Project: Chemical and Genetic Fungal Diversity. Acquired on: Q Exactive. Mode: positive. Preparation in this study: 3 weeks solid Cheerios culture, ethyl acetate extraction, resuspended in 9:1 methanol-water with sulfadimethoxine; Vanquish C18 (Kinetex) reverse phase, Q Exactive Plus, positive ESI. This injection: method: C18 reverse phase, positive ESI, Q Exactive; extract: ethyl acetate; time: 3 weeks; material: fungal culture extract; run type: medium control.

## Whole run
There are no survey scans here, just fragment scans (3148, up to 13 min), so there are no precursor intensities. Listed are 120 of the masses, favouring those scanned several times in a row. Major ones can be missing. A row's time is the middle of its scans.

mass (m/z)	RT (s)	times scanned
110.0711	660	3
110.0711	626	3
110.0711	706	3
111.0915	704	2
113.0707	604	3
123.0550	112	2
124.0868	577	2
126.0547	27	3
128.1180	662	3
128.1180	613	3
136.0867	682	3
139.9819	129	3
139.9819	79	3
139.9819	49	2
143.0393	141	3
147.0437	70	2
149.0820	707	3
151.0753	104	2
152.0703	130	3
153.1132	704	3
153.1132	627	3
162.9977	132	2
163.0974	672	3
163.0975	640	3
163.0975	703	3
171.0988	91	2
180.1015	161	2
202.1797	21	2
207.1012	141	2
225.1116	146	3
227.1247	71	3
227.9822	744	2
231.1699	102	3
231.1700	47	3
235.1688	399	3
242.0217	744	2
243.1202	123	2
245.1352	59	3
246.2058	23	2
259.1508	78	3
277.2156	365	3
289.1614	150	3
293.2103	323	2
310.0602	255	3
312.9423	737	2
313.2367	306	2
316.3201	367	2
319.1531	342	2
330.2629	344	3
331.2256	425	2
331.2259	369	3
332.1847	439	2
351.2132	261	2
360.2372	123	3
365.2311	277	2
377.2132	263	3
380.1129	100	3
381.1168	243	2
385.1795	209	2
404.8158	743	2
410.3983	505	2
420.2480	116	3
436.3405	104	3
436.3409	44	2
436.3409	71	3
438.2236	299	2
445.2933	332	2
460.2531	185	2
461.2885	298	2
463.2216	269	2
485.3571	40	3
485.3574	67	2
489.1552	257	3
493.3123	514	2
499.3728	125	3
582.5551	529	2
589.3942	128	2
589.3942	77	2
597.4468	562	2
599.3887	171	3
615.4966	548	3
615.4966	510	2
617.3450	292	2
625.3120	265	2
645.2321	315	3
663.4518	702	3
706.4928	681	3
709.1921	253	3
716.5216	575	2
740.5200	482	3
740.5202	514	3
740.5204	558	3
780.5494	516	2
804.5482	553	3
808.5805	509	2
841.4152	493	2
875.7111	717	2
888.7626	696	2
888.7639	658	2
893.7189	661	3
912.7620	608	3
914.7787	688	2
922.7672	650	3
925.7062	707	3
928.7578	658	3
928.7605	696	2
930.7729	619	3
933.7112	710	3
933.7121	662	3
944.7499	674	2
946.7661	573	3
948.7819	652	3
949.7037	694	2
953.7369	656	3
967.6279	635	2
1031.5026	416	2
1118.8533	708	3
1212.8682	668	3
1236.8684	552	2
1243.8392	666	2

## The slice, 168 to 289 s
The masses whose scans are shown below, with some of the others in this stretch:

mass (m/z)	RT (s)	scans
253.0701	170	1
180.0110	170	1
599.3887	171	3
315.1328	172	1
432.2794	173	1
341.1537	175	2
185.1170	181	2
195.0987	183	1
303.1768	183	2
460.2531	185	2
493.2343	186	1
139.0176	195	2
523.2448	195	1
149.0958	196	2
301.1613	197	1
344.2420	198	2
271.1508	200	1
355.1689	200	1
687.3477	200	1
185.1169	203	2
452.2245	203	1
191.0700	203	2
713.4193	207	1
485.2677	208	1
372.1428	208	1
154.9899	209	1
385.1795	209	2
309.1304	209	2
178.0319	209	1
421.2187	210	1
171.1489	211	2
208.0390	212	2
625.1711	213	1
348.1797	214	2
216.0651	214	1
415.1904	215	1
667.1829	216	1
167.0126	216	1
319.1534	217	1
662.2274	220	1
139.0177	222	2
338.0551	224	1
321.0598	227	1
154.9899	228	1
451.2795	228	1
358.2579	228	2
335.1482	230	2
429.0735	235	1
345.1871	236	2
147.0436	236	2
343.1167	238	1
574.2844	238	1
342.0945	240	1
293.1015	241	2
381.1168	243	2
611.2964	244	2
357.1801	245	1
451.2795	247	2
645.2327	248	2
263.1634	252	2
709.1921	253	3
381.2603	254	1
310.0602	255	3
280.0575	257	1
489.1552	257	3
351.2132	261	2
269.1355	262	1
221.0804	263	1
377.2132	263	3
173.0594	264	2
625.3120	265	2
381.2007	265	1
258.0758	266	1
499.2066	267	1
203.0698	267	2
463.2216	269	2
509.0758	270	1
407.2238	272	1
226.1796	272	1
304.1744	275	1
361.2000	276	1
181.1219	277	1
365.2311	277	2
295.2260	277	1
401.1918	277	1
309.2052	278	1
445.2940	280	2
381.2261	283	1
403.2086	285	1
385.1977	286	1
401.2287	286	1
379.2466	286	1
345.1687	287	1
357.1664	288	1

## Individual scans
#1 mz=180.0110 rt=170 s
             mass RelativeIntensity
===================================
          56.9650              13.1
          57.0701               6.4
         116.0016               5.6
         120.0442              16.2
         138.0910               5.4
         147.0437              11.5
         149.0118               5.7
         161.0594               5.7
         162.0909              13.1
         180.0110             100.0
Likely formula C8H5NO2S ([M+H]+, ion C8H6NO2S+).

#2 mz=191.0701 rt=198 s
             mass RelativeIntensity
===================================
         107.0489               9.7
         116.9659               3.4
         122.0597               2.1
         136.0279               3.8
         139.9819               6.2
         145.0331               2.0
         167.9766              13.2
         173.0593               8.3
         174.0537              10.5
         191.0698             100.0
Ion formula probably C11H11O3+. This scan alone may not settle the call.

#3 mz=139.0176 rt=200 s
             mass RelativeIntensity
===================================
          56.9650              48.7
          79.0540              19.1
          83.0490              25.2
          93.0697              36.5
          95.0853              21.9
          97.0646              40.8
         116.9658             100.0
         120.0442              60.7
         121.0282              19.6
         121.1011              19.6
Not annotated.

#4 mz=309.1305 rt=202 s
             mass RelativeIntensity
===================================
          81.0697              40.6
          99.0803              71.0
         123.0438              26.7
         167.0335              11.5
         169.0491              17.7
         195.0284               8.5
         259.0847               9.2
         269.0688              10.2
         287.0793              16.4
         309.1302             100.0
Likely formula C14H22O6 ([M+Na]+, ion C14H22NaO6+). This scan alone may not settle the call.
Peak formulas, by exact mass: 81.0697 C6H9+; 99.0803 C6H11O+; 123.0438 C7H7O2+; 167.0335 C8H7O4+; 169.0491 C8H9O4+; 309.1302 C14H22NaO6+ (precursor)

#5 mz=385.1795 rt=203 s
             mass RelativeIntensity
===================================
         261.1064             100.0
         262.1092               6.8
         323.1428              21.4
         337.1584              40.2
Ion formula probably C13H26N6NaO6+.
Peak formulas, by exact mass: 261.1064 C8H15N5O5+•; 323.1428 C11H20N6NaO4+ (C2H6O2 lost); 337.1584 C12H22N6NaO4+ (CH4O2 lost)
Ranked candidates for C13H26N6O6 [M+Na]+: COCN(COC)c1nc(N(CO)CO)nc(N(COC)COC)n1: 0.32; COCN(CO)c1nc(N(CO)COC)nc(N(COC)COC)n1: 0.12; other: 0.56

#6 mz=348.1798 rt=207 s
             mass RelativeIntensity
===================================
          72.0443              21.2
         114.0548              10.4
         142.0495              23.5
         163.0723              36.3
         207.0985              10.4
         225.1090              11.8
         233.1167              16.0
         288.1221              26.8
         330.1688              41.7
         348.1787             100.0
Likely formula C19H25NO5 ([M+H]+, ion C19H26NO5+).
Peak formulas, by exact mass: 72.0443 C3H6NO+; 114.0548 C5H8NO2+; 142.0495 C6H8NO3+; 233.1167 C14H17O3+; 288.1221 C16H18NO4+ (C3H8O lost); 330.1688 C19H24NO4+ (H2O lost); 348.1787 C19H26NO5+ (precursor)

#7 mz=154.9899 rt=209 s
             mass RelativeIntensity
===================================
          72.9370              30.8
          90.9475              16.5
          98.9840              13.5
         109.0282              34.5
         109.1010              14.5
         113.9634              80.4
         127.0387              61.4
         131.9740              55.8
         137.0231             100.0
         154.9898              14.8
Likely iron adduct ion: FeC4H7N2O+.

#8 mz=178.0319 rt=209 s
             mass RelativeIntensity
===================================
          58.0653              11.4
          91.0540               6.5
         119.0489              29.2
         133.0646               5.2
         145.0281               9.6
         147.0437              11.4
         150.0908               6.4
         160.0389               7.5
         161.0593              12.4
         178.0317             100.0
Ion formula probably C9H8NOS+.

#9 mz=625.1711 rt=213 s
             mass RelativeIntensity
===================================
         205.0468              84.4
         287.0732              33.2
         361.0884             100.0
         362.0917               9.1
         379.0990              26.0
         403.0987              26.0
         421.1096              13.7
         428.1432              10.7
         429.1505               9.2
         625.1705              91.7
Likely formula C26H34O16 ([M+Na]+, ion C26H34NaO16+). Likely class: Cinnamic acids and derivatives.
Peak formulas, by exact mass: 205.0468 C9H10NaO4+; 287.0732 C10H16NaO8+; 361.0884 C16H18NaO8+; 379.0990 C16H20NaO9+; 403.0987 C18H20NaO9+; 421.1096 C18H22NaO10+; 428.1432 C21H25NaO8+•; 429.1505 C21H26NaO8+; 625.1705 C26H34NaO16+ (precursor)

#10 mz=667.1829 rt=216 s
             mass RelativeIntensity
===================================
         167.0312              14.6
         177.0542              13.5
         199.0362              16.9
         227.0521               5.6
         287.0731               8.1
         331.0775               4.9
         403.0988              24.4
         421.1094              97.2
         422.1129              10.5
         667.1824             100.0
Tentatively COc1cc(C=CC(=O)OC2C(O)C(CO)OC2(COC(C)=O)OC2OC(COC(C)=O)C(O)C(O)C2OC(C)=O)ccc1O or a related isomer (C28H36O17, [M+Na]+). Likely class: Carboxylic acids and derivatives.
Peak formulas, by exact mass: 167.0312 C6H8NaO4+; 177.0542 C10H9O3+; 199.0362 C10H8NaO3+; 227.0521 C8H12NaO6+; 287.0731 C10H16NaO8+; 331.0775 C15H16NaO7+; 403.0988 C18H20NaO9+; 421.1094 C18H22NaO10+; 667.1824 C28H36NaO17+ (precursor)

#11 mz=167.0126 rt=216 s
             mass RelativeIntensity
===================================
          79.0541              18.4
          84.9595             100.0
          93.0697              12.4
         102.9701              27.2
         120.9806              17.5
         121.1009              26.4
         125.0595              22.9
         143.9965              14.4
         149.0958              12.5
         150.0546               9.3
Likely inorganic or metal-containing ion. This scan alone may not settle the call.

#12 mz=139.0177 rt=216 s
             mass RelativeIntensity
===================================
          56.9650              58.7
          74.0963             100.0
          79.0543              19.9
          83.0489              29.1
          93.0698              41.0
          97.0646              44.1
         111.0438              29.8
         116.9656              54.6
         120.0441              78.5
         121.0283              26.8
Not annotated.

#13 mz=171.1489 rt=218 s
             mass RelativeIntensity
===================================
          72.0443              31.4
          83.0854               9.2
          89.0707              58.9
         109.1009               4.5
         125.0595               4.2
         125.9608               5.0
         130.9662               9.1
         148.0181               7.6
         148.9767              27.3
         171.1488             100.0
Tentatively 3-Cyclohexyl-1,1-dimethylurea, CN(C)C(=O)NC1CCCCC1 (C9H18N2O, [M+H]+).
Peak formulas, by exact mass: 72.0443 C3H6NO+ (C6H13N lost); 83.0854 C6H11+ (C3H8N2O lost); 89.0707 C3H9N2O+ (C6H10 lost); 109.1009 C8H13+ (CH6N2O lost); 171.1488 C9H19N2O+ (precursor)
Ranked candidates for C9H18N2O [M+H]+: 3-Cyclohexyl-1,1-dimethylurea, CN(C)C(=O)NC1CCCCC1: 0.52; other: 0.48

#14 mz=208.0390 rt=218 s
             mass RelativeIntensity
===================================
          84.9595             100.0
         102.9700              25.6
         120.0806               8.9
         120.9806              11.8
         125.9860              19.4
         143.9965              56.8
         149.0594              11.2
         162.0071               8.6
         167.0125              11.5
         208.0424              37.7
Likely calcium adduct ion: CaC7H10N3O2+.

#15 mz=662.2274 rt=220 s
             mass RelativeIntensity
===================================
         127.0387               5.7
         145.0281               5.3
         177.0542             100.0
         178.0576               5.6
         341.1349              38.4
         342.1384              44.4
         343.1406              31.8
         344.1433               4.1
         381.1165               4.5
Appears at about the same time as scan 10, and together they fit one molecule, C28H36O17, as [M+Na]+ there and [M+NH4]+ here. The ion is then C28H40NO17+.
Peak formulas, by exact mass: 127.0387 C6H7O3+; 145.0281 C9H5O2+; 177.0542 C10H9O3+; 342.1384 C12H24NO10+; 343.1406 C19H21NO5+•; 381.1165 C18H21O9+

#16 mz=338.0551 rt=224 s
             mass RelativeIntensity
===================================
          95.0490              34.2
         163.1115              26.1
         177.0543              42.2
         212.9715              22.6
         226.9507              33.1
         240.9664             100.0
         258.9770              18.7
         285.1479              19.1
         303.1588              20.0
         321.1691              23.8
Likely inorganic or metal-containing ion. This scan alone may not settle the call.

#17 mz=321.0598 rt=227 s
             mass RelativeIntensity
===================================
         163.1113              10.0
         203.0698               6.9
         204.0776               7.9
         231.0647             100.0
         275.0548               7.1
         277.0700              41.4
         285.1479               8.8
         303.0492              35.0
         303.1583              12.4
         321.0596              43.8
Tentatively alternarian acid, COc1cc(O)c(C(=O)O)c(-c2c(C)cc(C(=O)O)oc2=O)c1 or a related isomer (C15H12O8, [M+H]+).
Peak formulas, by exact mass: 203.0698 C12H11O3+; 231.0647 C13H11O4+ (C2H2O4 lost); 275.0548 C14H11O6+ (CH2O2 lost); 277.0700 C14H13O6+ (CO2 lost); 303.0492 C15H11O7+ (H2O lost); 321.0596 C15H13O8+ (precursor)
Ranked candidates for C15H12O8 [M+H]+: alternarian acid, COc1cc(O)c(C(=O)O)c(-c2c(C)cc(C(=O)O)oc2=O)c1: 0.10; Alternatain B, COc1cc(O)c(C(=O)O)c(-c2cc(=O)oc(C(=O)O)c2C)c1: 0.05; other: 0.85

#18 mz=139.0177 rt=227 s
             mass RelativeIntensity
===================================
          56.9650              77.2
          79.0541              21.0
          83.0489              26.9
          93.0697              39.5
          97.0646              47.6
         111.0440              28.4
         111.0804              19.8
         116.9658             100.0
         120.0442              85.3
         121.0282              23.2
Likely calcium adduct ion: CaC4H7N2O+. This scan alone may not settle the call.

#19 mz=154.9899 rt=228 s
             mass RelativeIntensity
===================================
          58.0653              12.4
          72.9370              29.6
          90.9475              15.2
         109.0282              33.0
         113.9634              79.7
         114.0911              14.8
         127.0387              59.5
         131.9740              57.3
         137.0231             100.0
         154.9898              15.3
Likely iron adduct ion: FeC4H7N2O+.

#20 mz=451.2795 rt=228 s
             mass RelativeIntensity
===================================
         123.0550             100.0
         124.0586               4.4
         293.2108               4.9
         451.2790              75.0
Formula candidates: C24H39N2O6+ 0.33. Fragments with one fitting formula: 123.0550 C6H7N2O+.

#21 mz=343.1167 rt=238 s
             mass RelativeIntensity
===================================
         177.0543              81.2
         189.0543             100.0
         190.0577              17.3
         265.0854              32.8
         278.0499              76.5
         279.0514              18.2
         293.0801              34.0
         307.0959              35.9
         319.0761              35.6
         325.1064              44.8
Likely formula C19H18O6 ([M+H]+, ion C19H19O6+).
Peak formulas, by exact mass: 177.0543 C10H9O3+; 189.0543 C11H9O3+; 265.0854 C17H13O3+ (C2H6O3 lost); 293.0801 C18H13O4+; 307.0959 C19H15O4+ (2 H2O lost); 325.1064 C19H17O5+ (H2O lost)

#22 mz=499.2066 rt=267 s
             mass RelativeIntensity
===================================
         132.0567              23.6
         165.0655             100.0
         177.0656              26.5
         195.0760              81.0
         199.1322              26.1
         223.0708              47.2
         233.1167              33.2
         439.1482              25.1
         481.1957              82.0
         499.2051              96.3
Ion formula C26H31N2O8+; adduct and structure open.
Peak formulas, by exact mass: 132.0567 C9H8O+•; 165.0655 C8H9N2O2+; 177.0656 C9H9N2O2+; 195.0760 C9H11N2O3+; 199.1322 C11H19O3+; 223.0708 C10H11N2O4+; 233.1167 C14H17O3+; 439.1482 C23H23N2O7+ (C3H8O lost); 481.1957 C26H29N2O7+ (H2O lost); 499.2051 C26H31N2O8+ (precursor)

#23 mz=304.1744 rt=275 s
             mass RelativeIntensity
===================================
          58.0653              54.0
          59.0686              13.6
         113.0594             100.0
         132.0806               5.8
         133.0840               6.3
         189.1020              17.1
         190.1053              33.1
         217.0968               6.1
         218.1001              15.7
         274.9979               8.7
Ion formula C14H26NO6+; adduct and structure open.
Peak formulas, by exact mass: 113.0594 C6H9O2+

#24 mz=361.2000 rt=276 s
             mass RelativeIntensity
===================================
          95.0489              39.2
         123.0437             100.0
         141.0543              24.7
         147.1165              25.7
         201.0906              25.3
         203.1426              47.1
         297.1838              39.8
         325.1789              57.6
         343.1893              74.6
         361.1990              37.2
Ion formula C21H29O5+; adduct and structure open.
Peak formulas, by exact mass: 95.0489 C6H7O+; 123.0437 C7H7O2+; 141.0543 C7H9O3+; 147.1165 C11H15+; 201.0906 C13H13O2+; 203.1426 C14H19O+; 297.1838 C20H25O2+ (CH2O2 + H2O lost); 325.1789 C21H25O3+ (2 H2O lost); 343.1893 C21H27O4+ (H2O lost); 361.1990 C21H29O5+ (precursor)

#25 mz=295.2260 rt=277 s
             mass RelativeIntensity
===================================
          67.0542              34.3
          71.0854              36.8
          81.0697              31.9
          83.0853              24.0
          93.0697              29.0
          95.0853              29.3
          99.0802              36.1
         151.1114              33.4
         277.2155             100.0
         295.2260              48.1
Ion formula C18H31O3+; adduct and structure open.
Peak formulas, by exact mass: 67.0542 C5H7+; 71.0854 C5H11+; 81.0697 C6H9+; 83.0853 C6H11+; 93.0697 C7H9+; 95.0853 C7H11+; 99.0802 C6H11O+; 151.1114 C10H15O+; 277.2155 C18H29O2+ (H2O lost); 295.2260 C18H31O3+ (precursor)

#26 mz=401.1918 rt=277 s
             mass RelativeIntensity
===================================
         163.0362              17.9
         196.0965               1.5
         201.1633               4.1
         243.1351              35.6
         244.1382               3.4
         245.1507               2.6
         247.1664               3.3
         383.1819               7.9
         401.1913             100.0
Likely formula C21H30O6 ([M+Na]+, ion C21H30NaO6+).
Peak formulas, by exact mass: 163.0362 C7H8NaO3+; 201.1633 C15H21+; 243.1351 C14H20NaO2+; 245.1507 C14H22NaO2+; 247.1664 C14H24NaO2+; 383.1819 C21H28NaO5+ (H2O lost); 401.1913 C21H30NaO6+ (precursor)

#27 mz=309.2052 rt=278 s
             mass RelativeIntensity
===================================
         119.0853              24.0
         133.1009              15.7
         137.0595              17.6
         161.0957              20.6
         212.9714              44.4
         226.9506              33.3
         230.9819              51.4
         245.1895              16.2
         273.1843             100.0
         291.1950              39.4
Ion formula C18H29O4+; adduct and structure open.
Peak formulas, by exact mass: 119.0853 C9H11+; 133.1009 C10H13+; 137.0595 C8H9O2+; 161.0957 C11H13O+; 245.1895 C17H25O+ (CH2O2 + H2O lost); 273.1843 C18H25O2+ (2 H2O lost); 291.1950 C18H27O3+ (H2O lost)

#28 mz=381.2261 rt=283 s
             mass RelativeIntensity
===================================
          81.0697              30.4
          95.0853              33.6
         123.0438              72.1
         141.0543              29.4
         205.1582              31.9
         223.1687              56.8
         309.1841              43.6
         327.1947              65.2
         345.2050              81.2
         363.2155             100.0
Ion formula C21H33O6+; adduct and structure open.
Peak formulas, by exact mass: 81.0697 C6H9+; 95.0853 C7H11+; 123.0438 C7H7O2+; 141.0543 C7H9O3+; 205.1582 C14H21O+; 223.1687 C14H23O2+; 309.1841 C21H25O2+; 327.1947 C21H27O3+ (3 H2O lost); 345.2050 C21H29O4+ (2 H2O lost); 363.2155 C21H31O5+ (H2O lost)

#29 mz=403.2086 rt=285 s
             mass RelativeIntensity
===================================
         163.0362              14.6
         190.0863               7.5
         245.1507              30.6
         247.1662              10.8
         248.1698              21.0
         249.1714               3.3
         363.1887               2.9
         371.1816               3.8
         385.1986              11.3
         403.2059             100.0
Likely formula C21H32O6 ([M+Na]+, ion C21H32NaO6+).
Peak formulas, by exact mass: 163.0362 C7H8NaO3+; 245.1507 C14H22NaO2+; 247.1662 C14H24NaO2+; 371.1816 C20H28NaO5+ (CH4O lost); 385.1986 C21H30NaO5+ (H2O lost); 403.2059 C21H32NaO6+ (precursor)

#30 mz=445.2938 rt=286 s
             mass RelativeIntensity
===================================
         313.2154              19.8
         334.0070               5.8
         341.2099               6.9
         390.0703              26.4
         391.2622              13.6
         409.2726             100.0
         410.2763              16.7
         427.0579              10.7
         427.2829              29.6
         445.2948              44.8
Ion formula C27H41O5+; adduct and structure open.
Peak formulas, by exact mass: 313.2154 C21H29O2+; 341.2099 C22H29O3+; 391.2622 C27H35O2+ (3 H2O lost); 409.2726 C27H37O3+ (2 H2O lost); 427.2829 C27H39O4+ (H2O lost); 445.2948 C27H41O5+ (precursor)

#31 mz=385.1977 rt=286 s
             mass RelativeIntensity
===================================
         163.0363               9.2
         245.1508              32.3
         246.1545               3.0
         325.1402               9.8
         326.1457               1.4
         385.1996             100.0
Likely formula C21H30O5 ([M+Na]+, ion C21H30NaO5+).
Peak formulas, by exact mass: 163.0363 C7H8NaO3+; 245.1508 C14H22NaO2+; 325.1402 C18H22NaO4+ (C3H8O lost); 385.1996 C21H30NaO5+ (precursor)

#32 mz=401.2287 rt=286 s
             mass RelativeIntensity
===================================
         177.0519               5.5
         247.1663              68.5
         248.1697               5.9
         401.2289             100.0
Likely formula C22H34O5 ([M+Na]+, ion C22H34NaO5+).
Peak formulas, by exact mass: 177.0519 C8H10NaO3+; 247.1663 C14H24NaO2+; 401.2289 C22H34NaO5+ (precursor)
Ranked candidates for C22H34O5 [M+Na]+: Tricycloalternarene 7b, COC1CCC2=C(CC3C(C(C)CCC(O)C(C)(C)O)=CCC3(C)O2)C1=O: 0.09; Tricycloalternarene 7a, COC1CCC(=O)C2=C1OC1(C)CC=C(C(C)CCC(O)C(C)(C)O)C1C2: 0.07; other: 0.84

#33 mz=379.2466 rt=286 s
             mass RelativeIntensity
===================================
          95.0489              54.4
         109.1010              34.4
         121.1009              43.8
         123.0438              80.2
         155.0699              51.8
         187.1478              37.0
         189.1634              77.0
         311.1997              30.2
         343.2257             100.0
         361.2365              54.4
Comes out with scan 32, and the two masses fit one molecule, C22H34O5, as [M+Na]+ there and [M+H]+ here. So this ion is probably C22H35O5+.
Peak formulas, by exact mass: 95.0489 C6H7O+; 109.1010 C8H13+; 121.1009 C9H13+; 123.0438 C7H7O2+; 155.0699 C8H11O3+; 187.1478 C14H19+; 189.1634 C14H21+; 311.1997 C21H27O2+; 343.2257 C22H31O3+ (2 H2O lost); 361.2365 C22H33O4+ (H2O lost)

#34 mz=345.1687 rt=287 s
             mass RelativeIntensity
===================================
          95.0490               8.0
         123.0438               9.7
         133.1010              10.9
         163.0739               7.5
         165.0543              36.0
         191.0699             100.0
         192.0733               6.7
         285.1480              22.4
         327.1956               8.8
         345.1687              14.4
Ion formula C20H25O5+; adduct and structure open.
Peak formulas, by exact mass: 95.0490 C6H7O+; 123.0438 C7H7O2+; 133.1010 C10H13+; 165.0543 C9H9O3+; 191.0699 C11H11O3+; 285.1480 C18H21O3+ (C2H4O2 lost); 345.1687 C20H25O5+ (precursor)

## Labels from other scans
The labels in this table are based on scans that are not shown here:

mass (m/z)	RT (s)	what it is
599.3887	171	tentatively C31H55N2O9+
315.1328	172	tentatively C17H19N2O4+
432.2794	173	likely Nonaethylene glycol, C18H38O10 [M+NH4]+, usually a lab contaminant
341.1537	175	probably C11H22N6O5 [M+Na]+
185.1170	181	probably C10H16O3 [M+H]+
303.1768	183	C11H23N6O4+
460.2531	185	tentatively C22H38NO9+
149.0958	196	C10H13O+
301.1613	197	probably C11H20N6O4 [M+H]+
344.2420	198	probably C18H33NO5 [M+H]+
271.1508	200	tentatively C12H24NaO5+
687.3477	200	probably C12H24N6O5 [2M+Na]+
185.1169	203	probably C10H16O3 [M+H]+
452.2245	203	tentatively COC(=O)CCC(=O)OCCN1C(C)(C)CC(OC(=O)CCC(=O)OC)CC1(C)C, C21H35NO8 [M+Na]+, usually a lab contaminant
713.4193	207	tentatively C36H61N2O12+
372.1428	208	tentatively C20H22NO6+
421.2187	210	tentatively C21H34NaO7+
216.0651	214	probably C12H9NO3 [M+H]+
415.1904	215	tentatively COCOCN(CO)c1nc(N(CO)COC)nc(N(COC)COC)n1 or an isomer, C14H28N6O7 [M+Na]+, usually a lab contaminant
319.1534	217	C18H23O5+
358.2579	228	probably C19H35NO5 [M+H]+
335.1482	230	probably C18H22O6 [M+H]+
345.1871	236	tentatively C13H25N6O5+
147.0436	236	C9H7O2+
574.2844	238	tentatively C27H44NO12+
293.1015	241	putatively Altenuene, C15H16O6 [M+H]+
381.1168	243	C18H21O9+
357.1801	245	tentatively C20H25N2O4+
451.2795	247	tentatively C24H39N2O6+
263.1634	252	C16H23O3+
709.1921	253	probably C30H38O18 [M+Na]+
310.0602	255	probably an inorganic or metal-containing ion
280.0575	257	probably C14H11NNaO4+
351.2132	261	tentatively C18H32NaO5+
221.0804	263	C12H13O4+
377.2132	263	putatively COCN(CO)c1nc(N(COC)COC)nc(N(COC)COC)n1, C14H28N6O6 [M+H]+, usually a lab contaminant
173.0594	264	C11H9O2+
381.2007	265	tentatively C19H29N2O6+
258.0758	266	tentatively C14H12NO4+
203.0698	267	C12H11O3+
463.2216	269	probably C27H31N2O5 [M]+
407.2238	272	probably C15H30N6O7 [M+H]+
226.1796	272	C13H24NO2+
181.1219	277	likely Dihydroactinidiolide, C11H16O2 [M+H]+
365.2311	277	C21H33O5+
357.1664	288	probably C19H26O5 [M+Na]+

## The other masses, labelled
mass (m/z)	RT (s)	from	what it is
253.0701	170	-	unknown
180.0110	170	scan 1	probably C8H5NO2S [M+H]+
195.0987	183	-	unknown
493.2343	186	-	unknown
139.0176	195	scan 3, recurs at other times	unknown (perhaps background, or a peak's tail)
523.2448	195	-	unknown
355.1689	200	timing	probably [M+Na]+ of the molecule that gives 687.3477 (C12H24N6O5)
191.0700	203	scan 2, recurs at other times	tentatively C11H11O3+ (perhaps background, or a peak's tail)
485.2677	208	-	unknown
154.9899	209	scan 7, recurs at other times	probably an iron adduct ion (perhaps background, or a peak's tail)
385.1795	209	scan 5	tentatively C13H26N6NaO6+
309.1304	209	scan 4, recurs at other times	probably C14H22O6 [M+Na]+ (perhaps background, or a peak's tail)
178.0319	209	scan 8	tentatively C9H8NOS+
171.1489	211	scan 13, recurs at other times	tentatively 3-Cyclohexyl-1,1-dimethylurea, C9H18N2O [M+H]+ (perhaps background, or a peak's tail)
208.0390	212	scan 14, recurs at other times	probably a calcium adduct ion (perhaps background, or a peak's tail)
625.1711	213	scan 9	probably C26H34O16 [M+Na]+
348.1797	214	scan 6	probably C19H25NO5 [M+H]+
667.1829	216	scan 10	tentatively COc1cc(C=CC(=O)OC2C(O)C(CO)OC2(COC(C)=O)OC2OC(COC(C)=O)C(O)C(O)C2OC(C)=O)ccc1O or an isomer, C28H36O17 [M+Na]+
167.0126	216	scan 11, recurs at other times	probably an inorganic or metal-containing ion (perhaps background, or a peak's tail)
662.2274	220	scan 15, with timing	probably [M+NH4]+ of the molecule that gives 667.1829 (C28H36O17)
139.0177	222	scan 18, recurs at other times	probably a calcium adduct ion (perhaps background, or a peak's tail)
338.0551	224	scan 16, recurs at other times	probably an inorganic or metal-containing ion (perhaps background, or a peak's tail)
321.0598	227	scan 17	tentatively alternarian acid or an isomer, C15H12O8 [M+H]+
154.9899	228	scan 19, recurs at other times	probably an iron adduct ion (perhaps background, or a peak's tail)
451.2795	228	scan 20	unknown
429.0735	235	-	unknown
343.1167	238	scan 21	probably C19H18O6 [M+H]+
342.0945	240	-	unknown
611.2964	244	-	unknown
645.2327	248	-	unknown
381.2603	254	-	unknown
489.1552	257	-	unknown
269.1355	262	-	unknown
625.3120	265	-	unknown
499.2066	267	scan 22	C26H31N2O8+
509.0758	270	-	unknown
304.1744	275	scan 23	C14H26NO6+
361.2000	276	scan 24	C21H29O5+
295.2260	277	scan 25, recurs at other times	C18H31O3+ (perhaps background, or a peak's tail)
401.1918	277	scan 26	probably C21H30O6 [M+Na]+
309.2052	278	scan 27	C18H29O4+
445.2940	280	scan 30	C27H41O5+
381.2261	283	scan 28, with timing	probably [M+H]+ of the molecule that gives 403.2086 (C21H32O6)
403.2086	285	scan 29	probably C21H32O6 [M+Na]+
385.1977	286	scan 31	probably C21H30O5 [M+Na]+
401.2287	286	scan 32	probably C22H34O5 [M+Na]+
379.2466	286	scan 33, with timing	probably [M+H]+ of the molecule that gives 401.2287 (C22H34O5)
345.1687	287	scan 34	C20H25O5+

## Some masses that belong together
- At 200 s, 2 masses probably come from one molecule, C12H24N6O5: 687.3477 [2M+Na]+ and 355.1689 [M+Na]+.
- At 216 s, 2 masses probably come from one molecule, tentatively COc1cc(C=CC(=O)OC2C(O)C(CO)OC2(COC(C)=O)OC2OC(COC(C)=O)C(O)C(O)C2OC(C)=O)ccc1O or an isomer (C28H36O17): 667.1829 [M+Na]+ and 662.2274 [M+NH4]+.
- At 285 s, 2 masses probably come from one molecule, C21H32O6: 403.2086 [M+Na]+ and 381.2261 [M+H]+.
- At 286 s, 2 masses probably come from one molecule, C22H34O5: 401.2287 [M+Na]+ and 379.2466 [M+H]+.